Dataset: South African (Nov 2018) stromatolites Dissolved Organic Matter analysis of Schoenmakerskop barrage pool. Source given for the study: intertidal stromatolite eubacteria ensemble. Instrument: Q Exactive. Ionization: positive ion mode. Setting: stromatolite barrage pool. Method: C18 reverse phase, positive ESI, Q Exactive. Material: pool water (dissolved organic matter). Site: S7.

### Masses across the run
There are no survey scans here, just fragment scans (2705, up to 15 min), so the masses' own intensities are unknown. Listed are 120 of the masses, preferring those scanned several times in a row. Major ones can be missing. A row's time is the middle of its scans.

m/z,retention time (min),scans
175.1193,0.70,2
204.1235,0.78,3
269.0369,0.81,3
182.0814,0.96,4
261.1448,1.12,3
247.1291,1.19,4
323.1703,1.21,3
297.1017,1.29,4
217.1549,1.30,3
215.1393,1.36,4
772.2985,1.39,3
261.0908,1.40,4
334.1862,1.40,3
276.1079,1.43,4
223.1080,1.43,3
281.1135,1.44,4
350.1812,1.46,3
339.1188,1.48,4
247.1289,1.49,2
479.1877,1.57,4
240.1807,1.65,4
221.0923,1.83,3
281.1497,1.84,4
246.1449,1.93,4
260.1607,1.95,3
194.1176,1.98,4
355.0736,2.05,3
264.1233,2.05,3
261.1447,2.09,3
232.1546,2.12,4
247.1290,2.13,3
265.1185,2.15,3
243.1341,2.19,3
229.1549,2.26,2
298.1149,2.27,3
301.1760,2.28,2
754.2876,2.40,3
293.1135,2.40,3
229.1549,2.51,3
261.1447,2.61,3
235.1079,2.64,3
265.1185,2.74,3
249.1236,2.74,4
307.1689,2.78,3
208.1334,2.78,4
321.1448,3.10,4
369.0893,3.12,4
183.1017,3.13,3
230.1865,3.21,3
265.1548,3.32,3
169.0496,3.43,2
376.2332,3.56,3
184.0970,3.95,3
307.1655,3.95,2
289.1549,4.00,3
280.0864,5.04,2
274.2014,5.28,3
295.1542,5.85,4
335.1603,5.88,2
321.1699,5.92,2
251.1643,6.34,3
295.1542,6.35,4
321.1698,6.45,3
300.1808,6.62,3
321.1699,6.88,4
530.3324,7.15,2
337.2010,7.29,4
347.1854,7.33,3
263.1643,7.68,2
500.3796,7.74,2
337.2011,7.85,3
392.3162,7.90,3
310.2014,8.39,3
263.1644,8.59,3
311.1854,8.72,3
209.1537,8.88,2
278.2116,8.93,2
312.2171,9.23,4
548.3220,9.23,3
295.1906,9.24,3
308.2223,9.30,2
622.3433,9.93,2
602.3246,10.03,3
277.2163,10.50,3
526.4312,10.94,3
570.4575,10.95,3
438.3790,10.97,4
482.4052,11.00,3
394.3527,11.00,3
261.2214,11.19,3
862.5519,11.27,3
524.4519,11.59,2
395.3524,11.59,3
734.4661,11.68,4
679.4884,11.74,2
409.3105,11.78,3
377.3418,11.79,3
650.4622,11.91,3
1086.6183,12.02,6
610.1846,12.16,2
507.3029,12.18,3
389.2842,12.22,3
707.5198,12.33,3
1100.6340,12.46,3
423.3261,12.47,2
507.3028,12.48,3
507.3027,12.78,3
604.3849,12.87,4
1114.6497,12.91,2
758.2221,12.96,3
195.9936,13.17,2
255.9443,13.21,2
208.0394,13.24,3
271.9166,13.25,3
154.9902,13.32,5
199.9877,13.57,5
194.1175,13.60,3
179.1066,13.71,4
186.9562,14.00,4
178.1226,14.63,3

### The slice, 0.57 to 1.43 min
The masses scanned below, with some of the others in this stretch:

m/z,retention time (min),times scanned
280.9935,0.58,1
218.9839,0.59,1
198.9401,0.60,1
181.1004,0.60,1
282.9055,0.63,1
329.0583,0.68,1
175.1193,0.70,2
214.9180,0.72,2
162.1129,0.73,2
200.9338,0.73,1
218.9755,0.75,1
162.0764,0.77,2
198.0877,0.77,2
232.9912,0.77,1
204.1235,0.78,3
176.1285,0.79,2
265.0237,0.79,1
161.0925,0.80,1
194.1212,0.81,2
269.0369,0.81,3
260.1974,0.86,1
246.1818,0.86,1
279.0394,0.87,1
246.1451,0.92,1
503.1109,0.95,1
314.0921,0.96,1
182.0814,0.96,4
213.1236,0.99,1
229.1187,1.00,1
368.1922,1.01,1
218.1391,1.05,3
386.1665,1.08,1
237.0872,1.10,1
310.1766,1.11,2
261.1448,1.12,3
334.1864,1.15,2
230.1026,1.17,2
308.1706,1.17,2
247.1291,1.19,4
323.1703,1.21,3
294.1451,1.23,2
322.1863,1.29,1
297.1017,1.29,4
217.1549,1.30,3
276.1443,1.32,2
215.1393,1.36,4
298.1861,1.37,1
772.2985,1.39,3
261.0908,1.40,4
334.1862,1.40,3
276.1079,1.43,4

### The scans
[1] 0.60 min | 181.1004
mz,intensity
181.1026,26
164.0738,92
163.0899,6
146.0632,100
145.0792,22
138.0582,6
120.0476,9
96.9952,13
Likely formula C6H16N2O2S ([M+H]+, ion C6H17N2O2S+). Estimated probability 0.77.
Annotated peaks: 120.0476 C4H10NOS+ (C2H7NO lost); 138.0582 C4H12NO2S+ (C2H5N lost); 145.0792 C6H13N2S+ (2 H2O lost); 146.0632 C6H12NOS+ (H2O + NH3 lost); 163.0899 C6H15N2OS+ (H2O lost); 164.0738 C6H14NO2S+ (NH3 lost); 181.1026 C6H17N2O2S+ precursor

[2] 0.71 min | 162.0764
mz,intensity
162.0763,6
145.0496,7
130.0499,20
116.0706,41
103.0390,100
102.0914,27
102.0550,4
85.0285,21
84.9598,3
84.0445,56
Tentatively Glutamic acid gamma methyl ester, COC(=O)CCC(N)C(=O)O (C6H11NO4, [M+H]+). Estimated probability 0.67.
Annotated peaks: 84.0445 C4H6NO+ (C2H6O3 lost); 85.0285 C4H5O2+ (C2H7NO2 lost); 102.0550 C4H8NO2+ (C2H4O2 lost); 103.0390 C4H7O3+ (C2H5NO lost); 116.0706 C5H10NO2+ (CH2O2 lost); 130.0499 C5H8NO3+ (CH4O lost); 145.0496 C6H9O4+ (NH3 lost); 162.0763 C6H12NO4+ precursor
Candidates for C6H11NO4 [M+H]+, with the chance of each: Glutamic acid gamma methyl ester, COC(=O)CCC(N)C(=O)O: 0.67; methyl glutamate, COC(=O)C(N)CCC(=O)O: 0.03; not listed: 0.30

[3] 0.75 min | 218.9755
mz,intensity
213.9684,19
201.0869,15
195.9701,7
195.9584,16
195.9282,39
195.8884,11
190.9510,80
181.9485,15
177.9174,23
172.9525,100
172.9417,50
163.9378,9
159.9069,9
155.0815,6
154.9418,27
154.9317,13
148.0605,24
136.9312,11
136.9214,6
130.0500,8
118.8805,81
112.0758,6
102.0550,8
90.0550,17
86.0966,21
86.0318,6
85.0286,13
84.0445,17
No confident formula. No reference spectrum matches.

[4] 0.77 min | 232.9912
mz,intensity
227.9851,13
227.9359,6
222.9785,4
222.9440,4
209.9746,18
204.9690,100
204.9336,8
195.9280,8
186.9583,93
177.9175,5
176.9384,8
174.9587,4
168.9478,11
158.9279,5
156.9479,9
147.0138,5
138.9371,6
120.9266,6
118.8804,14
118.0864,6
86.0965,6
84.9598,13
Reads as inorganic or metal-containing ion. Estimated probability 0.80.

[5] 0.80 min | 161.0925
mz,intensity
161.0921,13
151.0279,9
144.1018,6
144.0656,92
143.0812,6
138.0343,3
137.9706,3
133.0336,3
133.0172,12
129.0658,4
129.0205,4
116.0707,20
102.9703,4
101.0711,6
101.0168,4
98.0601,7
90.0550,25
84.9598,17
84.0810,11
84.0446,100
Tentatively Methyl 2,5-diamino-5-oxopentanoate, COC(=O)C(N)CCC(N)=O (C6H12N2O3, [M+H]+). Estimated probability 0.59.
Annotated peaks: 84.0446 C4H6NO+ (C2H7NO2 lost); 84.0810 C5H10N+ (CH3NO3 lost); 90.0550 C3H8NO2+ (C3H5NO lost); 98.0601 C5H8NO+ (CH5NO2 lost); 101.0711 C4H9N2O+ (C2H4O2 lost); 116.0707 C5H10NO2+ (CH3NO lost); 143.0812 C6H11N2O2+ (H2O lost); 144.0656 C6H10NO3+ (NH3 lost); 161.0921 C6H13N2O3+ precursor
Candidates for C6H12N2O3 [M+H]+, with the chance of each: Methyl 2,5-diamino-5-oxopentanoate, COC(=O)C(N)CCC(N)=O: 0.59; not listed: 0.41

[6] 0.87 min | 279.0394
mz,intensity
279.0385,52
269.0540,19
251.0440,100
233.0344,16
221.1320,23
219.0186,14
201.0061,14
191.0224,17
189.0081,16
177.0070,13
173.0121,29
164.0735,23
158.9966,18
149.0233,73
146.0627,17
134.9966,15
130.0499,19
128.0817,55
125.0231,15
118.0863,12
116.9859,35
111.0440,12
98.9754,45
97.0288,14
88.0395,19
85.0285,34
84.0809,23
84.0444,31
Losses from the precursor: CO to 251.0440, CH2O2 to 233.0344, C6H10O5 to 116.9859, C6H12O6 to 98.9754. Low-mass fragments fit 130.0499 C5H8NO3+, 128.0817 C5H10N3O+, 125.0231 C6H5O3+, 111.0440 C6H7O2+, 97.0288 C5H5O2+, 88.0395 C3H6NO2+, 85.0285 C4H5O2+, 84.0809 C5H10N+, 84.0444 C4H6NO+. No confident formula. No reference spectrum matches.

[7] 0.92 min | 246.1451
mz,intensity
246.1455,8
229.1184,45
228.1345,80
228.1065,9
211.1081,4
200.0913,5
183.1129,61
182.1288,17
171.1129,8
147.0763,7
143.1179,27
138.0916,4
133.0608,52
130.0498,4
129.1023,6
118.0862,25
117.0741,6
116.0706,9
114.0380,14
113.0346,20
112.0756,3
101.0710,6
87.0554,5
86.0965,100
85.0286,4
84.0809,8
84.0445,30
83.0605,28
Likely formula C10H19N3O4 ([M+H]+, ion C10H20N3O4+). Estimated probability 0.94.
Annotated peaks: 83.0605 C4H7N2+ (C6H13NO4 lost); 84.0445 C4H6NO+ (C6H14N2O3 lost); 84.0809 C5H10N+ (C5H10N2O4 lost); 85.0286 C4H5O2+ (C6H15N3O2 lost); 86.0965 C5H12N+ (C5H8N2O4 lost); 87.0554 C3H7N2O+ (C7H13NO3 lost); 101.0710 C4H9N2O+ (C6H11NO3 lost); 113.0346 C4H5N2O2+ (C6H15NO2 lost); 116.0706 C5H10NO2+ (C5H10N2O2 lost); 118.0862 C5H12NO2+ (C5H8N2O2 lost); 129.1023 C6H13N2O+ (C4H7NO3 lost); 130.0498 C5H8NO3+ (C5H12N2O lost); 133.0608 C4H9N2O3+ (C6H11NO lost); 143.1179 C7H15N2O+ (C3H5NO3 lost); 147.0763 C5H11N2O3+ (C5H9NO lost); 171.1129 C8H15N2O2+ (C2H5NO2 lost); 182.1288 C9H16N3O+ (CH2O2 + H2O lost); 183.1129 C9H15N2O2+ (CH5NO2 lost); 200.0913 C9H14NO4+ (CH6N2 lost); 228.1345 C10H18N3O3+ (H2O lost); 229.1184 C10H17N2O4+ (NH3 lost); 246.1455 C10H20N3O4+ precursor
Candidates for C10H19N3O4 [M+H]+, with the chance of each: leucylasparagine, CC(C)CC(N)C(=O)NC(CC(N)=O)C(=O)O: 0.09; Ile-Asn, CCC(C)C(N)C(=O)NC(CC(N)=O)C(=O)O: 0.04; not listed: 0.87

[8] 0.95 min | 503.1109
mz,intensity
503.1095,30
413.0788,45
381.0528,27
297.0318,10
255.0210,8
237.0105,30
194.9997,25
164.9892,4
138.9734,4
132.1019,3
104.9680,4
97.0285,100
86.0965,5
Low-mass fragments fit 97.0285 C5H5O2+, 86.0965 C5H12N+. No confident formula. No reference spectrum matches.

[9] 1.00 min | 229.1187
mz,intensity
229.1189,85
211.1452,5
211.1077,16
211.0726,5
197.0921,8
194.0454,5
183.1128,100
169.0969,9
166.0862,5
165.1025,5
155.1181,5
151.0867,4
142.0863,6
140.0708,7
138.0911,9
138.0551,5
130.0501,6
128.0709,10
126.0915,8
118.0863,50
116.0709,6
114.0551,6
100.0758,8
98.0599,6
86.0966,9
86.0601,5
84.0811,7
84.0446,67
Elutes with scan 7, and the two masses fit one molecule, C10H19N3O4, as [M+H]+ there and [M+H-NH3]+ here. So this ion is probably C10H17N2O4+.
Annotated peaks: 84.0446 C4H6NO+ (C6H11NO3 lost); 84.0811 C5H10N+ (C5H7NO4 lost); 86.0601 C4H8NO+ (C6H9NO3 lost); 86.0966 C5H12N+ (C5H5NO4 lost); 98.0599 C5H8NO+ (C5H9NO3 lost); 100.0758 C5H10NO+ (C5H7NO3 lost); 114.0551 C5H8NO2+ (C5H9NO2 lost); 116.0709 C5H10NO2+ (C5H7NO2 lost); 118.0863 C5H12NO2+ (C5H5NO2 lost); 126.0915 C7H12NO+ (C3H5NO3 lost); 128.0709 C6H10NO2+ (C4H7NO2 lost); 130.0501 C5H8NO3+ (C5H9NO lost); 138.0551 C7H8NO2+ (C3H9NO2 lost); 138.0911 C8H12NO+ (C2H5NO3 lost); 140.0708 C7H10NO2+ (C3H7NO2 lost); 142.0863 C7H12NO2+ (C3H5NO2 lost); 151.0867 C8H11N2O+ (C2H6O3 lost); 155.1181 C8H15N2O+ (C2H2O3 lost); 165.1025 C9H13N2O+ (CH2O2 + H2O lost); 166.0862 C9H12NO2+ (CH5NO2 lost); 169.0969 C8H13N2O2+ (C2H4O2 lost); 183.1128 C9H15N2O2+ (CH2O2 lost); 197.0921 C9H13N2O3+ (CH4O lost); 211.1077 C10H15N2O3+ (H2O lost); 229.1189 C10H17N2O4+ precursor

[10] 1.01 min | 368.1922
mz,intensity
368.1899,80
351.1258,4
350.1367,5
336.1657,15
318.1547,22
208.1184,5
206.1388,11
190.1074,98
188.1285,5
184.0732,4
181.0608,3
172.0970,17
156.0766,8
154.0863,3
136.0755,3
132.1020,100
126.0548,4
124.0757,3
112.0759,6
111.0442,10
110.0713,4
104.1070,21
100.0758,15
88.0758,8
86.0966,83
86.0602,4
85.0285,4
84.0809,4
Losses from the precursor: CH4O to 336.1657, C6H10O5 to 206.1388. Formula candidates: C15H30NO9+ 0.80. Under C15H30NO9+: assigned ions: 336.1657 C14H26NO8+, 318.1547 C14H24NO7+, 208.1184 C8H18NO5+, 206.1388 C9H20NO4+, 190.1074 C8H16NO4+, 188.1285 C9H18NO3+, 172.0970 C8H14NO3+, 111.0442 C6H7O2+, 85.0285 C4H5O2+. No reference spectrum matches.

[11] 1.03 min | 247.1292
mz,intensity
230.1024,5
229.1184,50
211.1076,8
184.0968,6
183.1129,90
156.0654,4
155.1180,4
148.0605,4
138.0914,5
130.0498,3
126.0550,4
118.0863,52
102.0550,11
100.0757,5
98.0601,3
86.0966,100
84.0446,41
Likely formula C10H18N2O5 ([M+H]+, ion C10H19N2O5+). Estimated probability 0.95.
Annotated peaks: 84.0446 C4H6NO+ (C6H13NO4 lost); 86.0966 C5H12N+ (C5H7NO5 lost); 100.0757 C5H10NO+ (C5H9NO4 lost); 102.0550 C4H8NO2+ (C6H11NO3 lost); 118.0863 C5H12NO2+ (C5H7NO3 lost); 126.0550 C6H8NO2+ (C4H11NO3 lost); 138.0914 C8H12NO+ (C2H7NO4 lost); 155.1180 C8H15N2O+ (C2H4O4 lost); 183.1129 C9H15N2O2+ (CH2O2 + H2O lost); 184.0968 C9H14NO3+ (CH5NO2 lost); 211.1076 C10H15N2O3+ (2 H2O lost); 229.1184 C10H17N2O4+ (H2O lost); 230.1024 C10H16NO5+ (NH3 lost)
Candidates for C10H18N2O5 [M+H]+, with the chance of each: Ile-Asp, CCC(C)C(N)C(=O)NC(CC(=O)O)C(=O)O: 0.14; Leu-Asp, CC(C)CC(N)C(=O)NC(CC(=O)O)C(=O)O: 0.12; Asp-Ile, CCC(C)C(NC(=O)C(N)CC(=O)O)C(=O)O: 0.03; not listed: 0.71

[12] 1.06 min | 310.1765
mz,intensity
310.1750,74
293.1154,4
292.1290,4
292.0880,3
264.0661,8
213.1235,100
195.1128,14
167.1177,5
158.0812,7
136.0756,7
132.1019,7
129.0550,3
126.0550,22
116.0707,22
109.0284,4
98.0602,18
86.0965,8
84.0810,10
Likely formula C15H23N3O4 ([M+H]+, ion C15H24N3O4+). Estimated probability 0.96.
Annotated peaks: 84.0810 C5H10N+; 86.0965 C5H12N+; 98.0602 C5H8NO+; 116.0707 C5H10NO2+ (C10H14N2O2 lost); 126.0550 C6H8NO2+ (C9H16N2O2 lost); 132.1019 C6H14NO2+ (C9H10N2O2 lost); 136.0756 C8H10NO+ (C7H14N2O3 lost); 158.0812 C7H12NO3+ (C8H12N2O lost); 167.1177 C9H15N2O+ (C6H9NO3 lost); 195.1128 C10H15N2O2+ (C5H9NO2 lost); 213.1235 C10H17N2O3+ (C5H7NO lost); 310.1750 C15H24N3O4+ precursor
Candidates for C15H23N3O4 [M+H]+, with the chance of each: Pro-Pro-Pro, O=C(O)C1CCCN1C(=O)C1CCCN1C(=O)C1CCCN1: 0.47; not listed: 0.53

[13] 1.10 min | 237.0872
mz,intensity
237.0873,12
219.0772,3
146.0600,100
Ion formula C11H13N2O4+; adduct and structure open. Estimated probability 0.99.
Annotated peaks: 146.0600 C9H8NO+ (C2H5NO3 lost); 237.0873 C11H13N2O4+ precursor
Candidates for C11H12N2O4 [M+H]+, with the chance of each: 3-(3-hydroxy-2-oxo-2,3-dihydro-1H-indol-3-yl)-alanine, NC(CC1(O)C(=O)Nc2ccccc21)C(=O)O: 0.34; O=C(O)C(Cc1c[nH]c2ccc(O)cc12)NO: 0.06; Formylkynurenine, NC(CC(=O)c1ccccc1NC=O)C(=O)O: 0.04; not listed: 0.56

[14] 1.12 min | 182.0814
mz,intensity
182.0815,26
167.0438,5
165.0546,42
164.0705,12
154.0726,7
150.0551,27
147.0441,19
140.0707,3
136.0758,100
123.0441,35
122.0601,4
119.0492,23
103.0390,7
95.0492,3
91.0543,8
C9H11NO3, [M+H]+: Tyrosine or an isomer (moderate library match). c1(O)ccc(CC(N)C(=O)O)cc1.
Annotated peaks: 91.0543 C7H7+ (C2H5NO3 lost); 95.0492 C6H7O+ (C3H5NO2 lost); 119.0492 C8H7O+ (CH5NO2 lost); 123.0441 C7H7O2+ (C2H5NO lost); 136.0758 C8H10NO+ (CH2O2 lost); 147.0441 C9H7O2+ (H2O + NH3 lost); 165.0546 C9H9O3+ (NH3 lost); 182.0815 C9H12NO3+ precursor

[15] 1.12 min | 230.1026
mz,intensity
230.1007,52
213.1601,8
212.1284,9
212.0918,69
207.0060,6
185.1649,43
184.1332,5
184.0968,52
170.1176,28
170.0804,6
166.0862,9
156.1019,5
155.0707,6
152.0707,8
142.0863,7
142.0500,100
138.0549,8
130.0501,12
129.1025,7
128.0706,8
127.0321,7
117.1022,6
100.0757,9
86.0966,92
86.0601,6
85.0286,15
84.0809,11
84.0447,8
Appears at about the same time as scan 11, and together they fit one molecule, C10H18N2O5, as [M+H]+ there and [M+H-NH3]+ here. That would make the ion C10H16NO5+.
Annotated peaks: 84.0447 C4H6NO+ (C6H10O4 lost); 84.0809 C5H10N+ (C5H6O5 lost); 85.0286 C4H5O2+ (C6H11NO3 lost); 86.0601 C4H8NO+ (C6H8O4 lost); 86.0966 C5H12N+ (C5H4O5 lost); 100.0757 C5H10NO+ (C5H6O4 lost); 128.0706 C6H10NO2+ (C4H6O3 lost); 130.0501 C5H8NO3+ (C5H8O2 lost); 138.0549 C7H8NO2+ (C3H8O3 lost); 142.0500 C6H8NO3+ (C4H8O2 lost); 142.0863 C7H12NO2+ (C3H4O3 lost); 152.0707 C8H10NO2+ (C2H6O3 lost); 155.0707 C8H11O3+ (C2H5NO2 lost); 156.1019 C8H14NO2+ (C2H2O3 lost); 166.0862 C9H12NO2+ (CH2O2 + H2O lost); 170.0804 C8H12NO3+ (C2H4O2 lost); 184.0968 C9H14NO3+ (CH2O2 lost); 212.0918 C10H14NO4+ (H2O lost); 230.1007 C10H16NO5+ precursor

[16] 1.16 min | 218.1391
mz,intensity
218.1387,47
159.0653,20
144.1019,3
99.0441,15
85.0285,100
Ion formula C10H20NO4+; adduct and structure open. Estimated probability 1.00.
Annotated peaks: 85.0285 C4H5O2+ (C6H15NO2 lost); 99.0441 C5H7O2+ (C5H13NO2 lost); 159.0653 C7H11O4+ (C3H9N lost); 218.1387 C10H20NO4+ precursor

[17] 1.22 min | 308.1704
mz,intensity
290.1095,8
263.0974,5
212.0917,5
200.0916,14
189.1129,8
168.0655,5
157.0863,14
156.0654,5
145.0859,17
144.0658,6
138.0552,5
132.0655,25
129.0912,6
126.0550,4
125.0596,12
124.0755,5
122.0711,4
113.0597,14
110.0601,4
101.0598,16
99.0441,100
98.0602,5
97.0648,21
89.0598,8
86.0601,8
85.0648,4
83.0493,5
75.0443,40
Best ion formula, uncertain: C13H26NO7+. Estimated probability 0.82.
Annotated peaks: 75.0443 C3H7O2+; 83.0493 C5H7O+; 85.0648 C5H9O+; 86.0601 C4H8NO+; 89.0598 C4H9O2+; 97.0648 C6H9O+; 98.0602 C5H8NO+; 99.0441 C5H7O2+; 101.0598 C5H9O2+; 110.0601 C6H8NO+; 113.0597 C6H9O2+ (C7H17NO5 lost); 124.0755 C7H10NO+; 125.0596 C7H9O2+; 126.0550 C6H8NO2+; 129.0912 C7H13O2+ (C6H13NO5 lost); 132.0655 C5H10NO3+ (C8H16O4 lost); 138.0552 C7H8NO2+; 144.0658 C6H10NO3+ (C7H16O4 lost); 156.0654 C7H10NO3+; 157.0863 C8H13O3+ (C5H13NO4 lost); 168.0655 C8H10NO3+; 189.1129 C9H17O4+ (C4H9NO3 lost); 212.0917 C10H14NO4+

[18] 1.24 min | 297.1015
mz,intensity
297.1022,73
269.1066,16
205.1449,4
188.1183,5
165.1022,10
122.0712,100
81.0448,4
Ion formula C12H17N4O3S+; adduct and structure open. Estimated probability 0.98.
Annotated peaks: 81.0448 C4H5N2+; 122.0712 C6H8N3+ (C6H9NO3S lost); 165.1022 C9H13N2O+ (C3H4N2O2S lost); 188.1183 C11H14N3+ (CH3NO3S lost); 205.1449 C11H17N4+ (CO3S lost); 269.1066 C11H17N4O2S+ (CO lost); 297.1022 C12H17N4O3S+ precursor

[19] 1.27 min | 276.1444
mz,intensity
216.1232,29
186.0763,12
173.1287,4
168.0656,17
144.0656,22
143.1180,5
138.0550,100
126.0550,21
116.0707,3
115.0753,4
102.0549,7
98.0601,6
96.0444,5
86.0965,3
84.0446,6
Ion formula C12H22NO6+; adduct and structure open. Estimated probability 0.99.
Annotated peaks: 84.0446 C4H6NO+ (C8H16O5 lost); 96.0444 C5H6NO+ (C7H16O5 lost); 98.0601 C5H8NO+ (C7H14O5 lost); 102.0549 C4H8NO2+ (C8H14O4 lost); 115.0753 C6H11O2+ (C6H11NO4 lost); 126.0550 C6H8NO2+ (C6H14O4 lost); 138.0550 C7H8NO2+; 144.0656 C6H10NO3+ (C6H12O3 lost); 186.0763 C8H12NO4+ (C4H10O2 lost); 216.1232 C10H18NO4+ (C2H4O2 lost)

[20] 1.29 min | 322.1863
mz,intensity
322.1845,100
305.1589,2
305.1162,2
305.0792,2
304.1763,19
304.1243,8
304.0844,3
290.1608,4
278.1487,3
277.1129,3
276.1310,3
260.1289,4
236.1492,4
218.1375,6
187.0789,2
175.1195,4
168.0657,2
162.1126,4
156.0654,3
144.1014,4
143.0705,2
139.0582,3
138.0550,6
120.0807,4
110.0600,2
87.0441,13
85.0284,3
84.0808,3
Best ion formula, uncertain: C14H28NO7+. Estimated probability 0.63.
Annotated peaks: 84.0808 C5H10N+; 85.0284 C4H5O2+; 87.0441 C4H7O2+; 110.0600 C6H8NO+; 120.0807 C8H10N+; 138.0550 C7H8NO2+; 143.0705 C7H11O3+ (C7H17NO4 lost); 144.1014 C7H14NO2+ (C7H14O5 lost); 156.0654 C7H10NO3+; 162.1126 C7H16NO3+ (C7H12O4 lost); 168.0657 C8H10NO3+; 236.1492 C10H22NO5+ (C4H6O2 lost); 304.1763 C14H26NO6+ (H2O lost); 305.1589 C14H25O7+ (NH3 lost); 322.1845 C14H28NO7+ precursor

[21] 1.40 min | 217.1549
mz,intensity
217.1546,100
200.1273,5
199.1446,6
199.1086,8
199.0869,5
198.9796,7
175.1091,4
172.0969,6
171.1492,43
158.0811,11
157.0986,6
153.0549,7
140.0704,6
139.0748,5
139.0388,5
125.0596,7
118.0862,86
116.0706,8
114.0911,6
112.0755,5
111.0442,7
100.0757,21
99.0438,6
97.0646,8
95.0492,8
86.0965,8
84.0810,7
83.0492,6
Likely formula C10H20N2O3 ([M+H]+, ion C10H21N2O3+). Estimated probability 0.96. Likely class: Carboxylic acids and derivatives.
Annotated peaks: 83.0492 C5H7O+ (C5H14N2O2 lost); 84.0810 C5H10N+ (C5H11NO3 lost); 86.0965 C5H12N+ (C5H9NO3 lost); 95.0492 C6H7O+; 97.0646 C6H9O+ (C4H12N2O2 lost); 99.0438 C5H7O2+ (C5H14N2O lost); 100.0757 C5H10NO+ (C5H11NO2 lost); 111.0442 C6H7O2+; 112.0755 C6H10NO+ (C4H11NO2 lost); 114.0911 C6H12NO+ (C4H9NO2 lost); 116.0706 C5H10NO2+ (C5H11NO lost); 118.0862 C5H12NO2+ (C5H9NO lost); 125.0596 C7H9O2+; 139.0748 C8H11O2+; 140.0704 C7H10NO2+; 158.0811 C7H12NO3+ (C3H9N lost); 171.1492 C9H19N2O+ (CH2O2 lost); 172.0969 C8H14NO3+ (C2H7N lost); 199.1446 C10H19N2O2+ (H2O lost); 200.1273 C10H18NO3+ (NH3 lost); 217.1546 C10H21N2O3+ precursor

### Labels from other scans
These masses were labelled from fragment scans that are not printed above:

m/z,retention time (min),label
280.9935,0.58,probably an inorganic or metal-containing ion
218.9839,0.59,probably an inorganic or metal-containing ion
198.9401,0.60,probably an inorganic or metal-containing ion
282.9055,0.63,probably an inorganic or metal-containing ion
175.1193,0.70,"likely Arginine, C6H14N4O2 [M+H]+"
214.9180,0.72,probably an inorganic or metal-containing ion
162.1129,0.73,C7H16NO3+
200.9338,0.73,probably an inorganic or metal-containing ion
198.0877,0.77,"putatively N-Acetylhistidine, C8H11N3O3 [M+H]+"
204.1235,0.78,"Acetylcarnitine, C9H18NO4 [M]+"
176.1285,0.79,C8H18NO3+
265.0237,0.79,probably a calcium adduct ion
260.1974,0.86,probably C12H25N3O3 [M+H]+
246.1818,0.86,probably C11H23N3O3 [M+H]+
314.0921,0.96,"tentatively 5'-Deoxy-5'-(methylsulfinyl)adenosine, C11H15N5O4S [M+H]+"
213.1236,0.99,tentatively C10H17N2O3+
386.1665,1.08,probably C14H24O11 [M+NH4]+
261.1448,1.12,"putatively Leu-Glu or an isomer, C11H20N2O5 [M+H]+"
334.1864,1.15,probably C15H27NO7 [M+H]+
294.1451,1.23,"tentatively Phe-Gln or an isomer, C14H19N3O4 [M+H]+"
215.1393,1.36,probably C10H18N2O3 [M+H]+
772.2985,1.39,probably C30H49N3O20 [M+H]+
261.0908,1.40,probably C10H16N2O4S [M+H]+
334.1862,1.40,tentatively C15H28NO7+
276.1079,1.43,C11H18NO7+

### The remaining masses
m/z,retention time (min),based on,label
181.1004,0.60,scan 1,probably C6H16N2O2S [M+H]+
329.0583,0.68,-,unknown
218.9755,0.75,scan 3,unknown
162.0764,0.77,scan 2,"tentatively Glutamic acid gamma methyl ester, C6H11NO4 [M+H]+"
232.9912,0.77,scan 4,probably an inorganic or metal-containing ion
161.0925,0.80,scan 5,"tentatively Methyl 2,5-diamino-5-oxopentanoate, C6H12N2O3 [M+H]+"
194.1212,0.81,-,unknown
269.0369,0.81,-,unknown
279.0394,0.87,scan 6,unknown
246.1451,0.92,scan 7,probably C10H19N3O4 [M+H]+
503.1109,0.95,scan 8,unknown
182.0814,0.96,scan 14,"tentatively Tyrosine or an isomer, C9H11NO3 [M+H]+"
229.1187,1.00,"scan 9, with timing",probably [M+H-NH3]+ of the molecule that gives 246.1451 (C10H19N3O4)
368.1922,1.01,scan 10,unknown
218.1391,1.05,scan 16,C10H20NO4+
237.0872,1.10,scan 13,C11H13N2O4+
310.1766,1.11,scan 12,probably C15H23N3O4 [M+H]+
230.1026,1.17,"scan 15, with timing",probably [M+H-NH3]+ of the molecule that gives 247.1291 (C10H18N2O5)
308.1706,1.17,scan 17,tentatively C13H26NO7+
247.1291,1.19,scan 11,probably C10H18N2O5 [M+H]+
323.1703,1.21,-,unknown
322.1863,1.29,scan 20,tentatively C14H28NO7+
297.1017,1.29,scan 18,C12H17N4O3S+
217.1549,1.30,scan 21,probably C10H20N2O3 [M+H]+
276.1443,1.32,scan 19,C12H22NO6+
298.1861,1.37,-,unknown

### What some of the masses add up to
- At 0.92 min, 2 masses probably come from one molecule, C10H19N3O4: 246.1451 [M+H]+ and 229.1187 [M+H-NH3]+.
- At 1.19 min, 2 masses probably come from one molecule, C10H18N2O5: 247.1291 [M+H]+ and 230.1026 [M+H-NH3]+.